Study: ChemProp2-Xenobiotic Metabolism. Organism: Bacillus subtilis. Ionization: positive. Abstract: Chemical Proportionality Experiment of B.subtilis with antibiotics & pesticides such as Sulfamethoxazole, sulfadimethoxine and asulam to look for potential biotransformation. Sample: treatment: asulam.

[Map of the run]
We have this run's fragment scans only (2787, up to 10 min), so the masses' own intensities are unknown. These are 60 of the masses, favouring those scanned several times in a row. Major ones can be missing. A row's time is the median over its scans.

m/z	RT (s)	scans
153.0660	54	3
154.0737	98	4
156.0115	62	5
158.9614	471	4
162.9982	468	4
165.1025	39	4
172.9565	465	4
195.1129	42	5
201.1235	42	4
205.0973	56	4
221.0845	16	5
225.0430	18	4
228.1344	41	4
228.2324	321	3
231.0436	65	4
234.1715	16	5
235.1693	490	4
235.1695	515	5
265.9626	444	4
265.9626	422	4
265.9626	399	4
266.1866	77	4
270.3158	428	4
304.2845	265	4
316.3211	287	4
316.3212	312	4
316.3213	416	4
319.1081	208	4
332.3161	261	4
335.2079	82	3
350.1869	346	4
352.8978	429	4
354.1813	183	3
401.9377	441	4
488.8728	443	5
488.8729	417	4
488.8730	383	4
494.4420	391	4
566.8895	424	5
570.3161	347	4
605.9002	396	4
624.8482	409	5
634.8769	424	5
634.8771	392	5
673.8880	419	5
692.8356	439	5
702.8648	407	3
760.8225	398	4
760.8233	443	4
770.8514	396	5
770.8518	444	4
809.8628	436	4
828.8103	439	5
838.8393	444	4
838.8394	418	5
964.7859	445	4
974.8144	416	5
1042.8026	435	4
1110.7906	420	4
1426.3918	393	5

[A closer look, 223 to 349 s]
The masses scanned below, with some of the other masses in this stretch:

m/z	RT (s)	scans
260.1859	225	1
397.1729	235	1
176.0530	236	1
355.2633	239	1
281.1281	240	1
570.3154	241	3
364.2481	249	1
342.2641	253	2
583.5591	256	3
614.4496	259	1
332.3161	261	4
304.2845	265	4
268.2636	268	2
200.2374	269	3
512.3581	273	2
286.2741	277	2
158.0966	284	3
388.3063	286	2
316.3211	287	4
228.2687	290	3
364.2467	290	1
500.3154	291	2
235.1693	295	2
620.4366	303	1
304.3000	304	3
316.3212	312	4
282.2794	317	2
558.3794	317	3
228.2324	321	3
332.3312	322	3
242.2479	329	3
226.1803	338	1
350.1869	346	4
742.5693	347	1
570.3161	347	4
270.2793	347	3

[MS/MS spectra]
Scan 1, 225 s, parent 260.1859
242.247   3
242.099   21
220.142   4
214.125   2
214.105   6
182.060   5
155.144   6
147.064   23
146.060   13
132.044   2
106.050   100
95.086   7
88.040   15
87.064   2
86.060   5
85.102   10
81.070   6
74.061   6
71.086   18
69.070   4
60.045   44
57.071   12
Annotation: The ion is C13H26NO4+. Confidence 1.00. Class: Carboxylic acids and derivatives.
Peak assignments:
155.144 = C10H19O+
106.050 = C3H8NO3+
95.086 = C7H11+
88.040 = C3H6NO2+
86.060 = C4H8NO+
85.102 = C6H13+
81.070 = C6H9+
74.061 = C3H8NO+
71.086 = C5H11+
60.045 = C2H6NO+
57.071 = C4H9+

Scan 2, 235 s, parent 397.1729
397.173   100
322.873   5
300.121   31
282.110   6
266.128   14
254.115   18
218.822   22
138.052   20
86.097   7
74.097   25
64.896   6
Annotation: Likely formula C20H26N2O5 ([M+Na]+, ion C20H26N2NaO5+). Confidence 0.96. Class: Carboxylic acids and derivatives.
Candidates for C20H26N2O5 [M+Na]+, with the chance of each:
0.07 CC(C)CC(=O)C(=O)NC(Cc1ccccc1)C(=O)N1CCCC1C(=O)O (in silico)
0.06 CCC(C)C(=O)C(=O)NC(Cc1ccccc1)C(=O)N1CCCC1C(=O)O (in silico)
0.87 none of these
Peak assignments:
397.173 = C20H26N2NaO5+ precursor
300.121 = C15H19NNaO4+ (C5H7NO lost)
282.110 = C15H17NNaO3+
254.115 = C14H17NNaO2+
138.052 = C5H9NNaO2+
86.097 = C5H12N+
74.097 = C4H12N+

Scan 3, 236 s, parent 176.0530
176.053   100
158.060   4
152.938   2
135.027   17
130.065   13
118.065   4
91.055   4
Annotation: Ion C10H10NS+; neutral C10H9NS, RDBE 7; structure open.
Peak assignments:
176.053 = C10H10NS+ precursor
135.027 = C8H7S+ (C2H3N lost)
130.065 = C9H8N+ (CH2S lost)
118.065 = C8H8N+ (C2H2S lost)
91.055 = C7H7+ (C3H3NS lost)

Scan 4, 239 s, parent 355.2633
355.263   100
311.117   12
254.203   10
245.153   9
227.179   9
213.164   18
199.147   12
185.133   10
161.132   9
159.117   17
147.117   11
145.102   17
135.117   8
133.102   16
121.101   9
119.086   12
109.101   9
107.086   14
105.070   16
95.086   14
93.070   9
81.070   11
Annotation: The ion is C24H35O2+. Confidence 1.00. Class: Steroids and steroid derivatives.
Peak assignments:
355.263 = C24H35O2+ precursor
254.203 = C19H26+•
245.153 = C16H21O2+
227.179 = C17H23+
213.164 = C16H21+
185.133 = C14H17+
161.132 = C12H17+
159.117 = C12H15+
147.117 = C11H15+
145.102 = C11H13+
135.117 = C10H15+
133.102 = C10H13+
121.101 = C9H13+
119.086 = C9H11+
109.101 = C8H13+
107.086 = C8H11+
105.070 = C8H9+
95.086 = C7H11+
93.070 = C7H9+
81.070 = C6H9+

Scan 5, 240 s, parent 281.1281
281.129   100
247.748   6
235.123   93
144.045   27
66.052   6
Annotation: The ion is C17H17N2O2+. A better scan would help confirm this. Confidence 0.94.
Peak assignments:
281.129 = C17H17N2O2+ precursor
235.123 = C16H15N2+ (CH2O2 lost)
144.045 = C9H6NO+

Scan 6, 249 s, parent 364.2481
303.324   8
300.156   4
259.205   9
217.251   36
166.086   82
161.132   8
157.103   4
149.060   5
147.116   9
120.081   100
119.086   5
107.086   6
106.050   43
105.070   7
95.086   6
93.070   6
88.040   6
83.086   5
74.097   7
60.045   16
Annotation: Likely formula C21H33NO4 ([M+H]+, ion C21H34NO4+). Confidence 0.92.
Candidates for C21H33NO4 [M+H]+, with the chance of each:
0.08 2-(12-hydroxydodecanoylamino)-3-phenylpropanoic acid, O=C(CCCCCCCCCCCO)NC(Cc1ccccc1)C(=O)O
0.92 none of these
Peak assignments:
166.086 = C9H12NO2+
161.132 = C12H17+
149.060 = C9H9O2+
147.116 = C11H15+
120.081 = C8H10N+
119.086 = C9H11+
107.086 = C8H11+
106.050 = C3H8NO3+
105.070 = C8H9+
95.086 = C7H11+
93.070 = C7H9+
88.040 = C3H6NO2+
83.086 = C6H11+
74.097 = C4H12N+
60.045 = C2H6NO+

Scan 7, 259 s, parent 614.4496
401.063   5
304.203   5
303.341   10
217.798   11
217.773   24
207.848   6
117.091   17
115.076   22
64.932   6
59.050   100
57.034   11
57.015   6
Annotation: Likely formula C30H60O11 ([M+NH4]+, ion C30H64NO11+). Confidence 0.91. Class: Organooxygen compounds.
Candidates for C30H60O11 [M+NH4]+, with the chance of each:
0.16 CC(O)COC(C)COC(C)COC(C)COC(C)COC(C)COC(C)COC(C)COC(C)COCC1CO1 (in silico)
0.06 CC(CO)OCC(C)OCC(C)OCC(C)OCC(C)OCC(C)OCC(C)OCC(C)OCC(C)OCC1CO1 (in silico)
0.78 none of these
Peak assignments:
117.091 = C6H13O2+
115.076 = C6H11O2+
59.050 = C3H7O+
57.034 = C3H5O+

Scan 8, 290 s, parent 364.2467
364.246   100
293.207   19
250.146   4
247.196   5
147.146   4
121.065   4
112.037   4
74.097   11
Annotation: Ion formula probably C19H35NNaO4+. A better scan would help confirm this.

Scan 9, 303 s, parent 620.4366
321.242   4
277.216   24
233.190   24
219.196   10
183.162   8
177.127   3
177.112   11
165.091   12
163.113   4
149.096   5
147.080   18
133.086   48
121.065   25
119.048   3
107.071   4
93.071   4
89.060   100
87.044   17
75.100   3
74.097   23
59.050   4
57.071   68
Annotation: The ion is C32H62NO10+. Confidence 1.00.
Peak assignments:
277.216 = C18H29O2+
233.190 = C16H25O+
219.196 = C12H27O3+
177.112 = C8H17O4+
165.091 = C10H13O2+
163.113 = C11H15O+
149.096 = C10H13O+
147.080 = C10H11O+
133.086 = C6H13O3+
121.065 = C8H9O+
89.060 = C4H9O2+
87.044 = C4H7O2+
57.071 = C4H9+

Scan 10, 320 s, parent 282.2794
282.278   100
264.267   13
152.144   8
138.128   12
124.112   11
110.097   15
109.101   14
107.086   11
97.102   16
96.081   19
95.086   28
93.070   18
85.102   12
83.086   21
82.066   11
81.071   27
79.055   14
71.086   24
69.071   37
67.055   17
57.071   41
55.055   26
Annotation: The ion is C18H36NO+. Confidence 1.00.
Peak assignments:
282.278 = C18H36NO+ precursor
152.144 = C10H18N+
138.128 = C9H16N+
124.112 = C8H14N+
110.097 = C7H12N+
109.101 = C8H13+
107.086 = C8H11+
97.102 = C7H13+
96.081 = C6H10N+
95.086 = C7H11+
93.070 = C7H9+
85.102 = C6H13+
83.086 = C6H11+
82.066 = C5H8N+
81.071 = C6H9+
79.055 = C6H7+
71.086 = C5H11+
69.071 = C5H9+
67.055 = C5H7+
57.071 = C4H9+
55.055 = C4H7+

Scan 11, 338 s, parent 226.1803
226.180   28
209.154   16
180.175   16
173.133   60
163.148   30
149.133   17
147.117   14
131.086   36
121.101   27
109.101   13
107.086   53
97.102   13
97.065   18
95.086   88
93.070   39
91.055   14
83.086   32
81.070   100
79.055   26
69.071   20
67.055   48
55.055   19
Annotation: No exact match. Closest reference: Brassylic acid, O=C(O)CCCCCCCCCCCC(=O)O ([M+H-H2O]+ 227.1642), shifted by -0.9840 (+HN -O). Ion formula C13H24NO2+. Likely change: O replaced by NH (such as acid to amide). The formula is firmer than the structure.
Peak assignments:
226.180 = C13H24NO2+ precursor
209.154 = C13H21O2+ (NH3 lost)
180.175 = C12H22N+ (CH2O2 lost)
173.133 = C13H17+ (2 H2O + NH3 lost)
163.148 = C12H19+ (CH5NO2 lost)
149.133 = C11H17+ (C2H7NO2 lost)
147.117 = C11H15+
131.086 = C10H11+
121.101 = C9H13+
109.101 = C8H13+
107.086 = C8H11+
97.102 = C7H13+
97.065 = C6H9O+
95.086 = C7H11+
93.070 = C7H9+
91.055 = C7H7+
83.086 = C6H11+
81.070 = C6H9+
79.055 = C6H7+

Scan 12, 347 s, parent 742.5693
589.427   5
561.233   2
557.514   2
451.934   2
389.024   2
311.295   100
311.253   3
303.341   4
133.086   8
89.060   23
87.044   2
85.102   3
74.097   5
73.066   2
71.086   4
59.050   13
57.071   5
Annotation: Likely formula C38H76O12 ([M+NH4]+, ion C38H80NO12+). Confidence 0.94.
Candidates for C38H76O12 [M+NH4]+, with the chance of each:
0.51 CCCCCCCCCCCCCCCCCC(=O)OCCOCCOCCOCCOCCOCCOCCOCCOCCOCCO
0.49 none of these
Peak assignments:
311.295 = C20H39O2+
133.086 = C6H13O3+
89.060 = C4H9O2+
71.086 = C5H11+
59.050 = C3H7O+
57.071 = C4H9+

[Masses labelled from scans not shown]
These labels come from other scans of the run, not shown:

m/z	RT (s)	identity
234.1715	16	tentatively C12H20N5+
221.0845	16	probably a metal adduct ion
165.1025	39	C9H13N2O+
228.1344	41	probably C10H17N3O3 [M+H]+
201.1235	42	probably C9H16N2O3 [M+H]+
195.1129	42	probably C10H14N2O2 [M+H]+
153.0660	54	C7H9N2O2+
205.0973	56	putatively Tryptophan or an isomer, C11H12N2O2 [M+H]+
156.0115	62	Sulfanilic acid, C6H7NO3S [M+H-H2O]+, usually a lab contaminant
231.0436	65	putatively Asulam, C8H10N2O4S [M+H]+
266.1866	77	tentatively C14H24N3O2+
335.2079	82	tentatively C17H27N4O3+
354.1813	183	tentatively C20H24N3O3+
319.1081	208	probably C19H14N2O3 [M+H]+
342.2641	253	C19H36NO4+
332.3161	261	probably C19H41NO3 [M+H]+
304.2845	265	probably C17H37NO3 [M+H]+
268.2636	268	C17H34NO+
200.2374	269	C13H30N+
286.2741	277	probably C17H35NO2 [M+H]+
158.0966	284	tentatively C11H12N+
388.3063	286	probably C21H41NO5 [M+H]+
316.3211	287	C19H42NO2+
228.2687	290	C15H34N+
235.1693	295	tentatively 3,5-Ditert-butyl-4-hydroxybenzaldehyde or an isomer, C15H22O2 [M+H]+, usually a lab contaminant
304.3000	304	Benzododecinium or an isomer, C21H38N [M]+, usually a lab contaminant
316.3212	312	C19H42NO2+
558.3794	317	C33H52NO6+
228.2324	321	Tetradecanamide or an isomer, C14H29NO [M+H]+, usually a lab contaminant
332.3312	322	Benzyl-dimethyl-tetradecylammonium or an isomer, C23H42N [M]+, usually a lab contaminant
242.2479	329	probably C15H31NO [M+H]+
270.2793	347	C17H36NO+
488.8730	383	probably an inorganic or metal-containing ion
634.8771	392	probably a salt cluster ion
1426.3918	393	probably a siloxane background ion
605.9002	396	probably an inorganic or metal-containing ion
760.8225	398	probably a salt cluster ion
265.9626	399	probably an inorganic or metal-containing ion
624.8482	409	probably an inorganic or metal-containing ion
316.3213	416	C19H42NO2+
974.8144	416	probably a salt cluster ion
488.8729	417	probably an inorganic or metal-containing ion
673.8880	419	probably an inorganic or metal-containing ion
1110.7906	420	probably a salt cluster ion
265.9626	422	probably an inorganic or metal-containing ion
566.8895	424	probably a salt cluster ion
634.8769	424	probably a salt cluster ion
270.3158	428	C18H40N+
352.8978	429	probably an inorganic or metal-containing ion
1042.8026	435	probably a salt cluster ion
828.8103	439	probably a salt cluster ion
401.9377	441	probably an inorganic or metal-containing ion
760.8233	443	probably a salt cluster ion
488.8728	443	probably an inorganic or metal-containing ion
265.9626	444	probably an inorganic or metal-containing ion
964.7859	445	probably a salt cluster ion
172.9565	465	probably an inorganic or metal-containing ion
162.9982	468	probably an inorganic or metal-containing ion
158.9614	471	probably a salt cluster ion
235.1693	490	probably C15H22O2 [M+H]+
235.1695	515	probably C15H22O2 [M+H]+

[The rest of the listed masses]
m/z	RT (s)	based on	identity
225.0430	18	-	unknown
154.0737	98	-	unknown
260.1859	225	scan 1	C13H26NO4+
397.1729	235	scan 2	probably C20H26N2O5 [M+Na]+
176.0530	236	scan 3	C10H10NS+
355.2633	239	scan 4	C24H35O2+
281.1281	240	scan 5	probably C17H17N2O2+
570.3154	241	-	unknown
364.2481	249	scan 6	probably C21H33NO4 [M+H]+
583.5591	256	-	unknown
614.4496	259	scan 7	probably C30H60O11 [M+NH4]+
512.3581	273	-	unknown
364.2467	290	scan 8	tentatively C19H35NNaO4+
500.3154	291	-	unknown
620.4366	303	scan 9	C32H62NO10+
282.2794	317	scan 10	C18H36NO+
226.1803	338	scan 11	C13H24NO2+
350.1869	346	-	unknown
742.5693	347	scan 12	probably C38H76O12 [M+NH4]+
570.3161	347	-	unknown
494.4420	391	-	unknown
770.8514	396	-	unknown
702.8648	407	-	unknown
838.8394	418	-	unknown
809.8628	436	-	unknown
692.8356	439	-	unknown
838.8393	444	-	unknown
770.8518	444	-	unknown